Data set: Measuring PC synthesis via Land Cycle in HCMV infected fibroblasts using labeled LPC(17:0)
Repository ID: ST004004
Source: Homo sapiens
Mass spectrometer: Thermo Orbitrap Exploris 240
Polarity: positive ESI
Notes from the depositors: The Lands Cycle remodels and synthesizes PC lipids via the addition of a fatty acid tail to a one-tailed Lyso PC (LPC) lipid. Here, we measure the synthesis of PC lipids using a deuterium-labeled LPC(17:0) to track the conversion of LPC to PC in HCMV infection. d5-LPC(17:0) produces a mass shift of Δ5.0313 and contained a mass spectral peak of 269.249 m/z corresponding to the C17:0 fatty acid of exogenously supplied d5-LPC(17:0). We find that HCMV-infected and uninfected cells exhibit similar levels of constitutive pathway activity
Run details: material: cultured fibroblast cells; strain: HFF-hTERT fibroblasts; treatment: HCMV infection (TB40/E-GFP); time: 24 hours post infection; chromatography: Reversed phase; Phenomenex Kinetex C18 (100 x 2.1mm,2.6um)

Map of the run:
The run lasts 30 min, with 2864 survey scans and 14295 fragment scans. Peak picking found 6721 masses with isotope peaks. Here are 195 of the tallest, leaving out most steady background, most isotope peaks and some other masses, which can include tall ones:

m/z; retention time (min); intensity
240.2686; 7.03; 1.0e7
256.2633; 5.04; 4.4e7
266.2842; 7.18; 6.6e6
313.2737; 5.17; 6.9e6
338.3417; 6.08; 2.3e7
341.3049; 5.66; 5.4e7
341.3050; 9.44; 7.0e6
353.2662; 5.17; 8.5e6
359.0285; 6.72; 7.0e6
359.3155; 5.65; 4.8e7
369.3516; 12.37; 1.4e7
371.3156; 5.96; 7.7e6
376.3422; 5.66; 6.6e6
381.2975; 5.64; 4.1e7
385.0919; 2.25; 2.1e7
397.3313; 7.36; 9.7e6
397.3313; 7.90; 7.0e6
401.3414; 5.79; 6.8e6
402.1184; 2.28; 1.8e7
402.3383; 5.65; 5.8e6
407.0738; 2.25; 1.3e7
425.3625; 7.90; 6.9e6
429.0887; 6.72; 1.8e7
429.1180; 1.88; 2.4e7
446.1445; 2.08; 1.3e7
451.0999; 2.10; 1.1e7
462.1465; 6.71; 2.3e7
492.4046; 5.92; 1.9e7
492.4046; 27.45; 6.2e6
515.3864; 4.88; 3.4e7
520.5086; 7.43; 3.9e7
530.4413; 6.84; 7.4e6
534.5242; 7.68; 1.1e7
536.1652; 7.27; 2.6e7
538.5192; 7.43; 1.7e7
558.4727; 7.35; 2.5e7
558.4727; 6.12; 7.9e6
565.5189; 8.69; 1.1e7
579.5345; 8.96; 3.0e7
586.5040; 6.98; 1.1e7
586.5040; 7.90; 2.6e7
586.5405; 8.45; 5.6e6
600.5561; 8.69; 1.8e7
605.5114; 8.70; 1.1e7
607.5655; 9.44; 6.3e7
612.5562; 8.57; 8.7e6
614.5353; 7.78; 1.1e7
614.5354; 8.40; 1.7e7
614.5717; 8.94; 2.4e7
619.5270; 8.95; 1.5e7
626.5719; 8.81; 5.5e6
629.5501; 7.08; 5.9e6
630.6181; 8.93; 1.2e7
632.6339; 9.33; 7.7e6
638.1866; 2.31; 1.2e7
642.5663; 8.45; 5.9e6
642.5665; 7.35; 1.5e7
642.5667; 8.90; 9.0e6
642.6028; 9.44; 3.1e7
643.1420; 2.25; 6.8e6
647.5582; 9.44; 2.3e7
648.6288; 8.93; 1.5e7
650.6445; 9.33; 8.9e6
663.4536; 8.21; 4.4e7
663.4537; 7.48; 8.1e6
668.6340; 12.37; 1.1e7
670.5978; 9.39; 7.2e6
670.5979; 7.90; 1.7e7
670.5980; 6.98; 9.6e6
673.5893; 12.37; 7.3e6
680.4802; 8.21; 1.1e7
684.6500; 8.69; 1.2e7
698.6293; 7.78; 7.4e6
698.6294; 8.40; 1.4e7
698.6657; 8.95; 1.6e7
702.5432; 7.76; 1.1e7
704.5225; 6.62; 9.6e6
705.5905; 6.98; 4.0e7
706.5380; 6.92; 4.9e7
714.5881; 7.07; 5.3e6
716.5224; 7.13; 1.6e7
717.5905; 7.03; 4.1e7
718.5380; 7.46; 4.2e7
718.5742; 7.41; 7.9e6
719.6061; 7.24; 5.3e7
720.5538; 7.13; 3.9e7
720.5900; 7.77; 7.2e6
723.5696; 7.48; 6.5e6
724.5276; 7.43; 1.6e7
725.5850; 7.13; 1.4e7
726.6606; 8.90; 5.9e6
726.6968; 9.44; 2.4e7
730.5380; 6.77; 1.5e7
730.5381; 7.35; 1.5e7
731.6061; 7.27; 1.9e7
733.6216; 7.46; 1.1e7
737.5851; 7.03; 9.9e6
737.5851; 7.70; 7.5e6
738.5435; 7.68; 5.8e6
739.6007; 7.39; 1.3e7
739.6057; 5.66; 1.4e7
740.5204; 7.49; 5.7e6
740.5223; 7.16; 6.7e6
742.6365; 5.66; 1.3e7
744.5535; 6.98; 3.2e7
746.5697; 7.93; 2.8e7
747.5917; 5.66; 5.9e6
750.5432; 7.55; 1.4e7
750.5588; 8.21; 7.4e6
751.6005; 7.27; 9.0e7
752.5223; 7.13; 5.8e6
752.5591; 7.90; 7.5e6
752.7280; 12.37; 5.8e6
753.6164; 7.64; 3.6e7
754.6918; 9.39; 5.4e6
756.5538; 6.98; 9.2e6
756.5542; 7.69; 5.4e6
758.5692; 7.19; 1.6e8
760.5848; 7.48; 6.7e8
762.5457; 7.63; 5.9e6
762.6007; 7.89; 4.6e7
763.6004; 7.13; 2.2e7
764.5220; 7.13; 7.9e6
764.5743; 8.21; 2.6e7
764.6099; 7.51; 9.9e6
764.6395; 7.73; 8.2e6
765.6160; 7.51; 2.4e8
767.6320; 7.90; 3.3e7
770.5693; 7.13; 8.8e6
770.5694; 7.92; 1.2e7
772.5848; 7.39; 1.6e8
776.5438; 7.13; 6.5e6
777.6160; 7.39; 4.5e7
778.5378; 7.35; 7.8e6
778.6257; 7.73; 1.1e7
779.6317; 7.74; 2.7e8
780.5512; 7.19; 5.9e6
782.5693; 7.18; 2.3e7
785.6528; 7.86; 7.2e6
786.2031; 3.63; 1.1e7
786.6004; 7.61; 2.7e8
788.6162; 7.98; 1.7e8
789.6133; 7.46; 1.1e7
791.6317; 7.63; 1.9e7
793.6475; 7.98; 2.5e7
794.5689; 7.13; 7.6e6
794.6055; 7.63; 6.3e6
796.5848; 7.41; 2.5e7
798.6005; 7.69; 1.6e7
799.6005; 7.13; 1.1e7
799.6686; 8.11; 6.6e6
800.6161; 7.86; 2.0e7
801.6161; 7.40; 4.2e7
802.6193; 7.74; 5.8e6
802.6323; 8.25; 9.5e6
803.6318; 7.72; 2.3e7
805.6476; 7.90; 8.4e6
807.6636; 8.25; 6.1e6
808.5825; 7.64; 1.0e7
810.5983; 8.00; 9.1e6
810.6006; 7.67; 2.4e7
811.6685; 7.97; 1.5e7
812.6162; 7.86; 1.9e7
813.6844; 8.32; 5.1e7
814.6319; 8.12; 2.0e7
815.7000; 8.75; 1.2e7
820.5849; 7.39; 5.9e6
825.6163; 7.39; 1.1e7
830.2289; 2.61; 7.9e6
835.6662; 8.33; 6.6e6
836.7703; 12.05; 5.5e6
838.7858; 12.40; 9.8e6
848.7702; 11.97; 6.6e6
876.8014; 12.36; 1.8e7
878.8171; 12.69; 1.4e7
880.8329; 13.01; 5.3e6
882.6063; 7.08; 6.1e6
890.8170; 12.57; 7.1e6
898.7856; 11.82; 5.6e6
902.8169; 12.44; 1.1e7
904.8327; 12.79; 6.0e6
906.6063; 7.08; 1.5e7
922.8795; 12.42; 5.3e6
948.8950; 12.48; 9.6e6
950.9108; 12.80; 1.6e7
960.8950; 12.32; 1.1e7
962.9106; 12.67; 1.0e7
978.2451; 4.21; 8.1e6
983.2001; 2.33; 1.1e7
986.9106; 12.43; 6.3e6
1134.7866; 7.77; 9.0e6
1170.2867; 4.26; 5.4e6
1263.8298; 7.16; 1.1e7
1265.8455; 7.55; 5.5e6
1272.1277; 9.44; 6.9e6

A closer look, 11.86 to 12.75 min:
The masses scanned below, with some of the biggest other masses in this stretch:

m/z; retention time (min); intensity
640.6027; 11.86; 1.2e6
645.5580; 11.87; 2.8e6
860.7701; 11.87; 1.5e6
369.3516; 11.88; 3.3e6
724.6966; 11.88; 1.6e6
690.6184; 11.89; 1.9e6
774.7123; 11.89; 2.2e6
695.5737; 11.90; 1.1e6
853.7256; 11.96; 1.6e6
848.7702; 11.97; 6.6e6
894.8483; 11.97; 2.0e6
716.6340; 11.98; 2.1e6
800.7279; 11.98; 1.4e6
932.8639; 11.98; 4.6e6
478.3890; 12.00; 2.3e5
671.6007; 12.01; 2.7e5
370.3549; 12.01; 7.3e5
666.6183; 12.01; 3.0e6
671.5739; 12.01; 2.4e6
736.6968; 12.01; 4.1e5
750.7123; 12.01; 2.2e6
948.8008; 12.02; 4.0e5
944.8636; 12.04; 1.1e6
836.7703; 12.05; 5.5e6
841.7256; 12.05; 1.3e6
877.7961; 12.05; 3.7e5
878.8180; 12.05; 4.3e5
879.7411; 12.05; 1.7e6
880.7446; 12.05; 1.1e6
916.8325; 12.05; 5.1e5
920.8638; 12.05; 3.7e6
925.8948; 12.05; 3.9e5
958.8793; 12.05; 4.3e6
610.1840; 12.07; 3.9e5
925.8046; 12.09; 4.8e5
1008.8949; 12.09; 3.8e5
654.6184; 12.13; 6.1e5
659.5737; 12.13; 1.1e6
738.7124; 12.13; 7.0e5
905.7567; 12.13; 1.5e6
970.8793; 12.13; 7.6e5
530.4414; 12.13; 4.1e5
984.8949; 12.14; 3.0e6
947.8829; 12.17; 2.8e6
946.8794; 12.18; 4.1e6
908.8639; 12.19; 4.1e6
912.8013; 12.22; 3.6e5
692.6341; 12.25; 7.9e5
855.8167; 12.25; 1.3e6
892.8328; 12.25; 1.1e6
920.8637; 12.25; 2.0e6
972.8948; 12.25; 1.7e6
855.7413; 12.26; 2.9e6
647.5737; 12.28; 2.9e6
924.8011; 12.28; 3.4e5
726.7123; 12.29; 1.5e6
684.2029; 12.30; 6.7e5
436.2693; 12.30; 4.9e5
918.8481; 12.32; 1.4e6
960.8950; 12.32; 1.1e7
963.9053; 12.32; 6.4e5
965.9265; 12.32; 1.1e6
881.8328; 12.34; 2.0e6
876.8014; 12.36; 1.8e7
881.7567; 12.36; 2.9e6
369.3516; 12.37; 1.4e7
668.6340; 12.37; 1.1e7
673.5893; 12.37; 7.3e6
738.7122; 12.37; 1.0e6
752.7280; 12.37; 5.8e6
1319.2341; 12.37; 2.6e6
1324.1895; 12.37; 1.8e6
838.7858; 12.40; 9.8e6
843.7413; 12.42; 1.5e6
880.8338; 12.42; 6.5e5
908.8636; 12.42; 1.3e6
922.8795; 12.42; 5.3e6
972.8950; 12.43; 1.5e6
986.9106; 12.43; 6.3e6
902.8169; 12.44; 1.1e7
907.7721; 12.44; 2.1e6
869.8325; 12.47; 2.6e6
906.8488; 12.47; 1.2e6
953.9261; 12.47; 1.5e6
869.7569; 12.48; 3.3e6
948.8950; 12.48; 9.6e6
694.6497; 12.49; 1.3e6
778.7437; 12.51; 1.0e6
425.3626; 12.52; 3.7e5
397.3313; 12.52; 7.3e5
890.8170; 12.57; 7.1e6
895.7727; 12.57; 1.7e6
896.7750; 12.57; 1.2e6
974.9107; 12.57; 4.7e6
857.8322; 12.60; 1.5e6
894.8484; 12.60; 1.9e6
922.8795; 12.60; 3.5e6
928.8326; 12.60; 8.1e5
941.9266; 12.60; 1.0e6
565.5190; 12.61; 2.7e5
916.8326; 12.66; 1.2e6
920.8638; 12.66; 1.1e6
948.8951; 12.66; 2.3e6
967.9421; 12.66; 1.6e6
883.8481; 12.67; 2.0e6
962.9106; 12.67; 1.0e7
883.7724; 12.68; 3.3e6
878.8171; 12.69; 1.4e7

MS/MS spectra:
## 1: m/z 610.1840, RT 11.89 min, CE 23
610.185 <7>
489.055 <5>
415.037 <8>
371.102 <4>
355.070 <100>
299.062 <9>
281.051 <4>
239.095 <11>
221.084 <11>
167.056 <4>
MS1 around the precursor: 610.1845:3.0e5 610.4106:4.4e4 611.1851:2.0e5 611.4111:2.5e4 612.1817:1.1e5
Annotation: Likely siloxane background ion.

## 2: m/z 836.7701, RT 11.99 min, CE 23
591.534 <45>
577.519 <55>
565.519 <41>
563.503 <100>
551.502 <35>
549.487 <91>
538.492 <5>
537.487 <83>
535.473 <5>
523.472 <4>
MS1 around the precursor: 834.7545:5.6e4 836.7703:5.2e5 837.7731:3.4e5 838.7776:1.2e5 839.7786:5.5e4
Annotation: Level 3: TG 49:1 | C52H98O6 | [M+NH4]+. Only the total of carbons and double bonds is known.
Peak formulas, by exact mass:
591.534: C38H71O4+
577.519: C37H69O4+
565.519: C36H69O4+
563.503: C36H67O4+
551.502: C35H67O4+
549.487: C35H65O4+
537.487: C34H65O4+
535.473: C34H63O4+
523.472: C33H63O4+

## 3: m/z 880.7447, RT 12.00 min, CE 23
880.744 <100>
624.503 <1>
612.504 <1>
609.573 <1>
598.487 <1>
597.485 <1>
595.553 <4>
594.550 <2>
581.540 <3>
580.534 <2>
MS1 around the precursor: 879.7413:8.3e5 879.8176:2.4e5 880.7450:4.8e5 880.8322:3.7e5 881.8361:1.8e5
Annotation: Ion formula probably C55H100NaO6+. What was isolated is the M+1 isotope of that ion.

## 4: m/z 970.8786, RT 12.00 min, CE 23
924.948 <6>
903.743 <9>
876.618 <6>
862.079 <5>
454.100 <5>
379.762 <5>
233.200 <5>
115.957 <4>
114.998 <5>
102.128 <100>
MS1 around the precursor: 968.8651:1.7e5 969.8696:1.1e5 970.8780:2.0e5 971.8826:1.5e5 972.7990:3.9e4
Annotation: Ion formula probably C62H116NO6+.

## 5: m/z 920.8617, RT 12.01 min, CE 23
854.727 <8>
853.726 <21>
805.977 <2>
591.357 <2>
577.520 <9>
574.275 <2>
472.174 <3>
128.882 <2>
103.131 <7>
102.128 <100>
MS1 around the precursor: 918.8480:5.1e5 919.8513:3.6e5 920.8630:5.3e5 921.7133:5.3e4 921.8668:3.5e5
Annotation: Ion formula probably C58H114NO6+. This scan alone may not settle the call.
Peak formulas, by exact mass:
577.520: C37H69O4+

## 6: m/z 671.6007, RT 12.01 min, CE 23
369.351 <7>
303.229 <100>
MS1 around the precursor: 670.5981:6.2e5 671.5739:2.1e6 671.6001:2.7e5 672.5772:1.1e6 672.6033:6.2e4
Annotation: Composition C40H80NO6+; not identified further. What was isolated is the M+1 isotope of that ion. The spectrum may be mixed.

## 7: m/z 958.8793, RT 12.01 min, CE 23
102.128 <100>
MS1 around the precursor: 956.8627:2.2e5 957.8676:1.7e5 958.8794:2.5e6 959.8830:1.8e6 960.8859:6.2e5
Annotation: Composition C61H116NO6+; not identified further. This scan alone may not settle the call.

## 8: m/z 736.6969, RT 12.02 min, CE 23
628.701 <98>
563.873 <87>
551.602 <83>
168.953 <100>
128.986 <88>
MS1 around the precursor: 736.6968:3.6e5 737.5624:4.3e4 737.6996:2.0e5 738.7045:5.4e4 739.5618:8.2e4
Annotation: Ion formula probably C50H90NO2+. This scan alone may not settle the call. Some main peaks are unassigned, so the spectrum may be mixed.

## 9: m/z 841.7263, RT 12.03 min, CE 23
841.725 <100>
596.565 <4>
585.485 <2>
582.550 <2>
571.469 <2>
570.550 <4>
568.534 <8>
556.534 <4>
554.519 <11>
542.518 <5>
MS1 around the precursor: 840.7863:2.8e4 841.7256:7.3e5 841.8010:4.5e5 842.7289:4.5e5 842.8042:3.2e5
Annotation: Comes out with scan 2, and together they fit one molecule, C52H98O6, as [M+NH4]+ there and [M+Na]+ here. So this ion is probably C52H98NaO6+.

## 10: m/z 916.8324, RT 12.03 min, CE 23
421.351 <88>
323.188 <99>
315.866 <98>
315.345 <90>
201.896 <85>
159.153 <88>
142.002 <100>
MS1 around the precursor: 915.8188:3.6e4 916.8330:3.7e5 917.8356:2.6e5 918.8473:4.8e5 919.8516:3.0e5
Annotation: Ion formula probably C58H110NO6+.

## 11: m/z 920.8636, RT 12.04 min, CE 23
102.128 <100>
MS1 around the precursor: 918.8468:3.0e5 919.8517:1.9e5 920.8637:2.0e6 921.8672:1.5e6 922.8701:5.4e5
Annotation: Composition C58H114NO6+; not identified further. This scan alone may not settle the call.

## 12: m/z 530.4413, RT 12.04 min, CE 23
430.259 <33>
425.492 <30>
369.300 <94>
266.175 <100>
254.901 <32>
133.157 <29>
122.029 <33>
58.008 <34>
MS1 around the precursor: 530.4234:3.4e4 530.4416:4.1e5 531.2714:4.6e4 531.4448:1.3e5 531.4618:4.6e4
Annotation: Ion formula probably C30H60NO6+. This scan alone may not settle the call.
Peak formulas, by exact mass:
369.300: C22H41O4+
266.175: C15H24NO3+

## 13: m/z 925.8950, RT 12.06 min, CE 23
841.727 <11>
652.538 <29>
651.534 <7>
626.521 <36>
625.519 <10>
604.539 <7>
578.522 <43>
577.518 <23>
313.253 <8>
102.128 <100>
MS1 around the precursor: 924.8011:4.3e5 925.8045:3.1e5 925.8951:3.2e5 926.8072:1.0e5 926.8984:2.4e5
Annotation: Not annotated.

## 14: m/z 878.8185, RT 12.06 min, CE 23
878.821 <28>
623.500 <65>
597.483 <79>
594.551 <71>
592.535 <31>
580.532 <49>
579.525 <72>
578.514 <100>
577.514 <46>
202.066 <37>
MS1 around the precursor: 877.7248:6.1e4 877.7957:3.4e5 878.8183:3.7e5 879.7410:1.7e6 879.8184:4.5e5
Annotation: Ion formula probably C55H108NO6+.

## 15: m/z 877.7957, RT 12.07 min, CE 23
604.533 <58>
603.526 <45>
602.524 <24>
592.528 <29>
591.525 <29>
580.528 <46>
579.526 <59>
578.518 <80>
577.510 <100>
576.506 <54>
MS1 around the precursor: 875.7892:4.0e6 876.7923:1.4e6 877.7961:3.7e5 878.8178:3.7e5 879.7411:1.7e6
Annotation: Ion formula probably C54H105N2O6+. This ion alone may not settle the call.

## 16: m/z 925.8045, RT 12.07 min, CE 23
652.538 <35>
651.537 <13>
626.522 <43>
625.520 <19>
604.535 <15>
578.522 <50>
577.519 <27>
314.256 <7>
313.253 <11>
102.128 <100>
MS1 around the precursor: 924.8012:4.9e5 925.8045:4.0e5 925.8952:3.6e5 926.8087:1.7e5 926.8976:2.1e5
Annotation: Composition C59H106NO6+; not identified further. What was isolated is the M+1 isotope of that ion.

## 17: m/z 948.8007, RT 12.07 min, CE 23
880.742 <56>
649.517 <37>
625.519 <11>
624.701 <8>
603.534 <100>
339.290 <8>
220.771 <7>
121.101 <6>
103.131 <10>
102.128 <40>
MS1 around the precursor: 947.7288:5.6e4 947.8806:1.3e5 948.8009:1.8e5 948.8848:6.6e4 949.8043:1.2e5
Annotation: Composition C61H106NO6+; not identified further. Likely class: Glycerolipids.
Peak formulas, by exact mass:
649.517: C43H69O4+
625.519: C41H69O4+
603.534: C39H71O4+
339.290: C21H39O3+
121.101: C9H13+

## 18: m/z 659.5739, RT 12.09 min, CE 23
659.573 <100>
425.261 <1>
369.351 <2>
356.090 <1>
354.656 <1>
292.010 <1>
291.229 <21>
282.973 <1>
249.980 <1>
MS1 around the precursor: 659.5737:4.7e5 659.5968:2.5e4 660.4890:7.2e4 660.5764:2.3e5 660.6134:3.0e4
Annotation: Likely the lipid CE 17:1 (C44H76O2, [M+Na]+). This scan alone may not settle the call.
Peak formulas, by exact mass:
659.573: C44H76NaO2+ precursor
369.351: C27H45+
291.229: C17H32NaO2+

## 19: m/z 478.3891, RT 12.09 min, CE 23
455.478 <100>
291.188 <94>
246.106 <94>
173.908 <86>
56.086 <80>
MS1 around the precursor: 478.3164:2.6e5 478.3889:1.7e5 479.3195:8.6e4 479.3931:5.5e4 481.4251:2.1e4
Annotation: Ion formula probably C29H52NO4+. Some main peaks are unassigned, so the spectrum may be mixed. The spectrum may be mixed.

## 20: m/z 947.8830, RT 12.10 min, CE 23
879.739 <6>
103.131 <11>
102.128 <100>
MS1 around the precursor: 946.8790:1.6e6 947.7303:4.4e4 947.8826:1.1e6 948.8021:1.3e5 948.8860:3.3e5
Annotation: Composition C60H116NO6+; not identified further. What was isolated is the M+1 isotope of that ion.

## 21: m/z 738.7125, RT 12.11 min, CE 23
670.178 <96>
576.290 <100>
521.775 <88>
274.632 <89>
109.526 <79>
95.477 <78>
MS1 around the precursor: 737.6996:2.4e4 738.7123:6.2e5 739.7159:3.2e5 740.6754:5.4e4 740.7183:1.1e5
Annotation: Ion formula probably C50H92NO2+. This scan alone may not settle the call. Some main peaks are unassigned, so the spectrum may be mixed.

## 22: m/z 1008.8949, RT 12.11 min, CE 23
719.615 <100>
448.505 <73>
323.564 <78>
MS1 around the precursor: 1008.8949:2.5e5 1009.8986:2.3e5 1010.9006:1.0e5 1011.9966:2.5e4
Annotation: Ion formula probably C65H118NO6+. This scan alone may not settle the call. Some main peaks are unassigned, so the spectrum may be mixed.

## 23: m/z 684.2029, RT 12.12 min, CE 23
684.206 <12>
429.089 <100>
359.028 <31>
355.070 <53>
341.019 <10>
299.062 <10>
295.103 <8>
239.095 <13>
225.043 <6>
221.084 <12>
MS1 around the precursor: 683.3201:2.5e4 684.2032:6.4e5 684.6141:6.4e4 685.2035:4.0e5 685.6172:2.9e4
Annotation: Likely siloxane background ion.

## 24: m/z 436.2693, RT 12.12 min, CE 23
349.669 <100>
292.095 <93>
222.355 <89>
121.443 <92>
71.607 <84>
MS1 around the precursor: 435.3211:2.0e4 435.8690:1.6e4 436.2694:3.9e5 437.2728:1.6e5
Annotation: Ion formula probably C24H38NO6+. This scan alone may not settle the call. Some main peaks are unassigned, so the spectrum may be mixed.

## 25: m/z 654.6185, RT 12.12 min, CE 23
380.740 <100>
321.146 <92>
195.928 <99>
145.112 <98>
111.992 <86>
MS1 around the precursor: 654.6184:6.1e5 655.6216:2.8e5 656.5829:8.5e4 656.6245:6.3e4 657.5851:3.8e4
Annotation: Comes out with scan 18, and the two masses fit one molecule, C44H76O2, as [M+Na]+ there and [M+NH4]+ here. So this ion is probably C44H80NO2+.

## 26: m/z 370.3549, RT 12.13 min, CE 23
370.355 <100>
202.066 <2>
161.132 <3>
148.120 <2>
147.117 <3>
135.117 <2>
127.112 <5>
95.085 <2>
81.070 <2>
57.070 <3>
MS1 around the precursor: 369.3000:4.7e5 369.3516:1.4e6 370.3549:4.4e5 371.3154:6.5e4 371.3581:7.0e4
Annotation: Composition C27H45+; not identified further. What was isolated is the M+1 isotope of that ion.

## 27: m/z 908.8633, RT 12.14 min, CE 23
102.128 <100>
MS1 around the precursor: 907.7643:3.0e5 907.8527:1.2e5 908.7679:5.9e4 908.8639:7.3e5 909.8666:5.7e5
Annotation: Composition C57H114NO6+; not identified further. Likely class: Glycerolipids. This scan alone may not settle the call.

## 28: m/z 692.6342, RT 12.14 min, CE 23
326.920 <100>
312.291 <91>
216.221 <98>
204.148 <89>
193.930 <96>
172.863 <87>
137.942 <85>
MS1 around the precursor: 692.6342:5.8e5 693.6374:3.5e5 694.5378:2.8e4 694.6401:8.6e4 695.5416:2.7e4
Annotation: Ion formula probably C47H82NO2+. This scan alone may not settle the call. Some main peaks are unassigned, so the spectrum may be mixed.

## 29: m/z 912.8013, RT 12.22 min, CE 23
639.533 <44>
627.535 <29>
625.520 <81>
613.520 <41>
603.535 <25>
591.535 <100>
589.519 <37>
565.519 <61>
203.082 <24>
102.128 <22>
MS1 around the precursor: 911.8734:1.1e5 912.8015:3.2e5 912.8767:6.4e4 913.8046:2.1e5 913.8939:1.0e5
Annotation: Composition C58H106NO6+; not identified further. Likely class: Glycerolipids.
Peak formulas, by exact mass:
639.533: C42H71O4+
627.535: C41H71O4+
625.520: C41H69O4+
613.520: C40H69O4+
603.535: C39H71O4+
591.535: C38H71O4+
589.519: C38H69O4+
565.519: C36H69O4+

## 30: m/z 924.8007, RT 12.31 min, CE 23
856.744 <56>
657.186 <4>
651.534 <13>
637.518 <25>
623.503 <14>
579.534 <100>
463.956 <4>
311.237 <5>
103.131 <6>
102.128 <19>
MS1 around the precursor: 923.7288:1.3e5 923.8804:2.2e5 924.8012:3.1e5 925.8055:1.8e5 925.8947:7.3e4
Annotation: Composition C59H106NO6+; not identified further. Likely class: Glycerolipids.
Peak formulas, by exact mass:
651.534: C43H71O4+
637.518: C42H69O4+
623.503: C41H67O4+
579.534: C37H71O4+
311.237: C22H31O+

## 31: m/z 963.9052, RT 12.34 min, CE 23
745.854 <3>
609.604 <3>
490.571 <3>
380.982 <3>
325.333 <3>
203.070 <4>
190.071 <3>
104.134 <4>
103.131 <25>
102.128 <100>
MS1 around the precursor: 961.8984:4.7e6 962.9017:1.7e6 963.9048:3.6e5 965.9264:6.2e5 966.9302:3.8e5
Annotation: Composition C60H119N2O6+; not identified further. This ion alone may not settle the call.
Peak formulas, by exact mass:
203.070: C12H11O3+
102.128: C6H16N+

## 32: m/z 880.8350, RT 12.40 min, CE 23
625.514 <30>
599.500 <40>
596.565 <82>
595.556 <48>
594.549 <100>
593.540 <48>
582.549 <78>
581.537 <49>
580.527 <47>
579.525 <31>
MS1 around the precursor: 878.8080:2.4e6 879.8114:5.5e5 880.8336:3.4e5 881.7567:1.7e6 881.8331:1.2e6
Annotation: Not annotated.

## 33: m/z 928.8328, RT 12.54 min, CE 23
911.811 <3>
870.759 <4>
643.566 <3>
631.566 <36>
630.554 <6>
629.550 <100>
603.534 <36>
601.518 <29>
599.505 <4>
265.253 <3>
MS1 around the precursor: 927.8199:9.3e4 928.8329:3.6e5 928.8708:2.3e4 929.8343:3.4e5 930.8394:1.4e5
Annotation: C59H110NO6+; most likely C59H106O6 as [M+NH4]+. No structure assigned.
Peak formulas, by exact mass:
631.566: C41H75O4+
629.550: C41H73O4+
603.534: C39H71O4+
601.518: C39H69O4+

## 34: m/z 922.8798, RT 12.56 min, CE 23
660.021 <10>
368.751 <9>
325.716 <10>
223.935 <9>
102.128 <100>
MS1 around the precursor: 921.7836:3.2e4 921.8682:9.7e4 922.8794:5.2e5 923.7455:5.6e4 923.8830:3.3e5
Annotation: Composition C58H116NO6+; not identified further. Likely class: Glycerolipids.

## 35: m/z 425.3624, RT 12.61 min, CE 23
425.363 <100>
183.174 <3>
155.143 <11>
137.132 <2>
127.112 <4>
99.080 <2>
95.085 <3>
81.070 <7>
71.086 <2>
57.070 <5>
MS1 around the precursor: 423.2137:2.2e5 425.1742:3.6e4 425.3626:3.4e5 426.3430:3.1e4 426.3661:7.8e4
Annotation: Composition C26H49O4+; not identified further. Possibly formed in the source.
Peak formulas, by exact mass:
425.363: C26H49O4+ precursor
183.174: C12H23O+
155.143: C10H19O+
137.132: C10H17+
127.112: C8H15O+
99.080: C6H11O+
95.085: C7H11+
81.070: C6H9+
71.086: C5H11+
57.070: C4H9+

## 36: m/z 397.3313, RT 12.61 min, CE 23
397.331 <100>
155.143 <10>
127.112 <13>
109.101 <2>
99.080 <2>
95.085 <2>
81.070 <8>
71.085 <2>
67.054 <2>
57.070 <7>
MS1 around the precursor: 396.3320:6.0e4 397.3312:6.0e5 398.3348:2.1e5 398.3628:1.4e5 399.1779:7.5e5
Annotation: Composition C24H45O4+; not identified further. Likely class: Fatty Acyls. Possibly formed in the source.
Peak formulas, by exact mass:
397.331: C24H45O4+ precursor
155.143: C10H19O+
127.112: C8H15O+
109.101: C8H13+
99.080: C6H11O+
95.085: C7H11+
81.070: C6H9+
71.085: C5H11+
67.054: C5H7+
57.070: C4H9+

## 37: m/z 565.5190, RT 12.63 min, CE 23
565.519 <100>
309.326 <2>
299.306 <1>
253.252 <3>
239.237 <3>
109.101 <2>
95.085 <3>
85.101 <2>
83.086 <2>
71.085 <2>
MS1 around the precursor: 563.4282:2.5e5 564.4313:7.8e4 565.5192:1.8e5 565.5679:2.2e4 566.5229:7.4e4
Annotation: Ion formula probably C36H69O4+.
Peak formulas, by exact mass:
565.519: C36H69O4+ precursor
253.252: C17H33O+
239.237: C16H31O+
109.101: C8H13+
95.085: C7H11+
85.101: C6H13+
83.086: C6H11+
71.085: C5H11+

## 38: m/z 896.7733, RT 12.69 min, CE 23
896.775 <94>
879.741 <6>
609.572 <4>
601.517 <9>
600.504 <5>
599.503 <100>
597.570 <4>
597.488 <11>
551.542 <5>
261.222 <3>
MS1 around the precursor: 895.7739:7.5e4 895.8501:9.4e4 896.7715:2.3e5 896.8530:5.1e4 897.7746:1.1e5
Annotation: Level 3: TG 54:6 | C57H98O6 | [M+NH4]+. Only the total of carbons and double bonds is known.
Peak formulas, by exact mass:
896.775: C57H102NO6+ precursor
879.741: C57H99O6+ (NH3 lost)
599.503: C39H67O4+
597.488: C39H65O4+

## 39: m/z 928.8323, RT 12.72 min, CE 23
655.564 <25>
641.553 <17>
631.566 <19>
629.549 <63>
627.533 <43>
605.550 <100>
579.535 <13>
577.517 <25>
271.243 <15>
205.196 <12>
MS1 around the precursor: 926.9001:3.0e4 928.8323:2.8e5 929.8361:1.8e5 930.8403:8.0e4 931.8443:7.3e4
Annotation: [M+NH4]+ of TG 56:4, C59H106O6 (rule-based lipid annotation).
Peak formulas, by exact mass:
655.564: C43H75O4+
631.566: C41H75O4+
629.549: C41H73O4+
605.550: C39H73O4+
579.535: C37H71O4+
577.517: C37H69O4+
271.243: C20H31+
205.196: C15H25+

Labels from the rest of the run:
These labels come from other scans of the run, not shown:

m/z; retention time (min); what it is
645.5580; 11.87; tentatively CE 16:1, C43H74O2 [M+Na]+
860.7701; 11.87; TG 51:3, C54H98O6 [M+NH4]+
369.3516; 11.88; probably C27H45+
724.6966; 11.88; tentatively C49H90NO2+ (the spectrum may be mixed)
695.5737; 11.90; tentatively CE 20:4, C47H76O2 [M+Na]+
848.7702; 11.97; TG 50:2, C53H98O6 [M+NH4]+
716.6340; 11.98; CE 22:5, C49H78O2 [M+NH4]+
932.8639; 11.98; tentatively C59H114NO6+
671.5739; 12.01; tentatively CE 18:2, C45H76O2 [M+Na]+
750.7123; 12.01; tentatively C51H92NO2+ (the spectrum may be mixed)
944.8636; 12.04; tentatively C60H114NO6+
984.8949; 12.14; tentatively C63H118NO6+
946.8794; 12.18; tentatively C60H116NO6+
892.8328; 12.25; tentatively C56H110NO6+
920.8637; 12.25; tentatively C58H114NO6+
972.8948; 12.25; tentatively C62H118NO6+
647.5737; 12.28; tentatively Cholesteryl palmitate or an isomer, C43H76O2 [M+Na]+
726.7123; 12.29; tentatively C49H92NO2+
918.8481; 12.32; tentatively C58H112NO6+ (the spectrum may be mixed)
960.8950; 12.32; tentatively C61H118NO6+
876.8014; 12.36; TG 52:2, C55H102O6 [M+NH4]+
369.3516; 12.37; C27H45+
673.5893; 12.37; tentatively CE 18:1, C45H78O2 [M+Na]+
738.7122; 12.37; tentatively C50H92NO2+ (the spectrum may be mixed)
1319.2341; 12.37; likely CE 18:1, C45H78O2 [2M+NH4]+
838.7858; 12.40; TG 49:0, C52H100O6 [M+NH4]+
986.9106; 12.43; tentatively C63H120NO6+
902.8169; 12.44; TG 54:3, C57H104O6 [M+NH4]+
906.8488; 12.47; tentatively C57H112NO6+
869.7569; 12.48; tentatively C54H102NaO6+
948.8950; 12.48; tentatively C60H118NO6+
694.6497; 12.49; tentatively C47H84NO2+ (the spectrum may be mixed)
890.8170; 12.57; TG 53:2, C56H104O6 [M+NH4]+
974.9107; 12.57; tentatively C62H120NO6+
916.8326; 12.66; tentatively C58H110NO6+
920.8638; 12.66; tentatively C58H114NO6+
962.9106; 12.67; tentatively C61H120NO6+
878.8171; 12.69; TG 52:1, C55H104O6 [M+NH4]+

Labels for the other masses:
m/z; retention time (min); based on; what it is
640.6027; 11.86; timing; probably [M+NH4]+ of the molecule that gives 645.5580 (tentatively CE 16:1)
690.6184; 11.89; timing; probably [M+NH4]+ of the molecule that gives 695.5737 (tentatively CE 20:4)
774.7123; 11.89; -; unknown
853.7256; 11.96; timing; probably [M+Na]+ of the molecule that gives 848.7702 (TG 50:2)
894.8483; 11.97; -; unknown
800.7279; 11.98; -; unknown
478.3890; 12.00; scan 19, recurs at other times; tentatively C29H52NO4+ (the spectrum may be mixed) (perhaps background, or a peak's tail)
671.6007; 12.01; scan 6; perhaps an isotope peak of C40H80NO6+
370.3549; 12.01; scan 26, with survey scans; probably an isotope peak of 369.3516
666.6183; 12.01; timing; probably [M+NH4]+ of the molecule that gives 671.5739 (tentatively CE 18:2)
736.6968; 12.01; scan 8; tentatively C50H90NO2+ (the spectrum may be mixed)
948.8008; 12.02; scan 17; C61H106NO6+
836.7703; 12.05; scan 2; TG 49:1, C52H98O6 [M+NH4]+
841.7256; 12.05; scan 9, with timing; probably [M+Na]+ of the molecule that gives 836.7703 (TG 49:1)
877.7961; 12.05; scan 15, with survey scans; probably an isotope peak of 874.7857, and not the ion that its scan alone suggests
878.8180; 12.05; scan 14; tentatively C55H108NO6+
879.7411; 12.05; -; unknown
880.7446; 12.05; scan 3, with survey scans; probably an isotope peak of 879.7411
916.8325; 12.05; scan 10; tentatively C58H110NO6+
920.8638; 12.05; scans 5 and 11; tentatively C58H114NO6+
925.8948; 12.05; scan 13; unknown
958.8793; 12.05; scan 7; probably C61H116NO6+
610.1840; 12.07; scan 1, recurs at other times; probably a siloxane background ion (perhaps background, or a peak's tail)
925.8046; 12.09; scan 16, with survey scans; probably an isotope peak of 924.8011
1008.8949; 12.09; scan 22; tentatively C65H118NO6+ (the spectrum may be mixed)
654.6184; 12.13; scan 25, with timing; probably [M+NH4]+ of the molecule that gives 659.5737 (likely CE 17:1)
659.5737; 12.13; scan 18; likely CE 17:1, C44H76O2 [M+Na]+
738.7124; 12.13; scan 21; tentatively C50H92NO2+ (the spectrum may be mixed)
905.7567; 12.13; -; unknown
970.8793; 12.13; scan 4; tentatively C62H116NO6+
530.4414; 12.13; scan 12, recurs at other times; tentatively C30H60NO6+ (perhaps background, or a peak's tail)
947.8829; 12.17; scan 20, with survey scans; probably an isotope peak of 946.8794
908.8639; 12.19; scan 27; probably C57H114NO6+
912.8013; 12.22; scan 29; C58H106NO6+
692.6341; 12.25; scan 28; tentatively C47H82NO2+ (the spectrum may be mixed)
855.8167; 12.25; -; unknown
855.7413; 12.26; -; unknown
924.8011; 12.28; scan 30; C59H106NO6+
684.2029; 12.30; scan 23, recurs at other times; probably a siloxane background ion (perhaps background, or a peak's tail)
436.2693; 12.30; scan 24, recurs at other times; tentatively C24H38NO6+ (the spectrum may be mixed) (perhaps background, or a peak's tail)
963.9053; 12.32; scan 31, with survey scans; probably an isotope peak of 960.8950, and not the ion that its scan alone suggests
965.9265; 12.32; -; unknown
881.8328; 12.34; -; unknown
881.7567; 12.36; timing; probably [M+Na]+ of the molecule that gives 876.8014 (TG 52:2)
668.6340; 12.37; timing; probably [M+NH4]+ of the molecule that gives 673.5893 (tentatively CE 18:1)
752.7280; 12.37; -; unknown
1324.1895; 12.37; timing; probably [2M+Na]+ of the molecule that gives 1319.2341 (likely CE 18:1)
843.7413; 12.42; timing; probably [M+Na]+ of the molecule that gives 838.7858 (TG 49:0)
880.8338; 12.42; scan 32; unknown
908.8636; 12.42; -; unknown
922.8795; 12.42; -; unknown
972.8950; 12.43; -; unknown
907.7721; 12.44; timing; probably [M+Na]+ of the molecule that gives 902.8169 (TG 54:3)
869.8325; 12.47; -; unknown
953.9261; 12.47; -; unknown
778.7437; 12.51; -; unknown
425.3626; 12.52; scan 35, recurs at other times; C26H49O4+ (perhaps background, or a peak's tail)
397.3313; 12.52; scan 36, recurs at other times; C24H45O4+ (perhaps background, or a peak's tail)
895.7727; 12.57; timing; probably [M+Na]+ of the molecule that gives 890.8170 (TG 53:2)
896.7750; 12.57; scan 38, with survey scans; probably an isotope peak of 895.7727, and not the ion that its scan alone suggests
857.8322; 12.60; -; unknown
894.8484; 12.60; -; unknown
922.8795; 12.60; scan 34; C58H116NO6+
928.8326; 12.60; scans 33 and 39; TG 56:4, C59H106O6 [M+NH4]+
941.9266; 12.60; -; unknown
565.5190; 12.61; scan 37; tentatively C36H69O4+
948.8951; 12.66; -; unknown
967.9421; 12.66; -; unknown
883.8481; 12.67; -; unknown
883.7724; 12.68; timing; probably [M+Na]+ of the molecule that gives 878.8171 (TG 52:1)

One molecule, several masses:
- At 11.87 min, 2 masses probably come from one molecule, tentatively CE 16:1 (C43H74O2): 645.5580 [M+Na]+ and 640.6027 [M+NH4]+.
- At 11.90 min, 2 masses probably come from one molecule, tentatively CE 20:4 (C47H76O2): 695.5737 [M+Na]+ and 690.6184 [M+NH4]+.
- At 11.97 min, 2 masses probably come from one molecule, TG 50:2 (C53H98O6): 848.7702 [M+NH4]+ and 853.7256 [M+Na]+.
- At 12.01 min, 2 masses probably come from one molecule, tentatively CE 18:2 (C45H76O2): 671.5739 [M+Na]+ and 666.6183 [M+NH4]+.
- At 12.05 min, 2 masses probably come from one molecule, TG 49:1 (C52H98O6): 836.7703 [M+NH4]+ and 841.7256 [M+Na]+.
- At 12.13 min, 2 masses probably come from one molecule, likely CE 17:1 (C44H76O2): 659.5737 [M+Na]+ and 654.6184 [M+NH4]+.
- At 12.36 min, 2 masses probably come from one molecule, TG 52:2 (C55H102O6): 876.8014 [M+NH4]+ and 881.7567 [M+Na]+.
- At 12.37 min, 2 masses probably come from one molecule, likely CE 18:1 (C45H78O2): 1319.2341 [2M+NH4]+ and 1324.1895 [2M+Na]+.
- At 12.37 min, 2 masses probably come from one molecule, tentatively CE 18:1 (C45H78O2): 673.5893 [M+Na]+ and 668.6340 [M+NH4]+.
- At 12.40 min, 2 masses probably come from one molecule, TG 49:0 (C52H100O6): 838.7858 [M+NH4]+ and 843.7413 [M+Na]+.
- At 12.44 min, 2 masses probably come from one molecule, TG 54:3 (C57H104O6): 902.8169 [M+NH4]+ and 907.7721 [M+Na]+.
- At 12.57 min, 2 masses probably come from one molecule, TG 53:2 (C56H104O6): 890.8170 [M+NH4]+ and 895.7727 [M+Na]+.
- At 12.69 min, 2 masses probably come from one molecule, TG 52:1 (C55H104O6): 878.8171 [M+NH4]+ and 883.7724 [M+Na]+.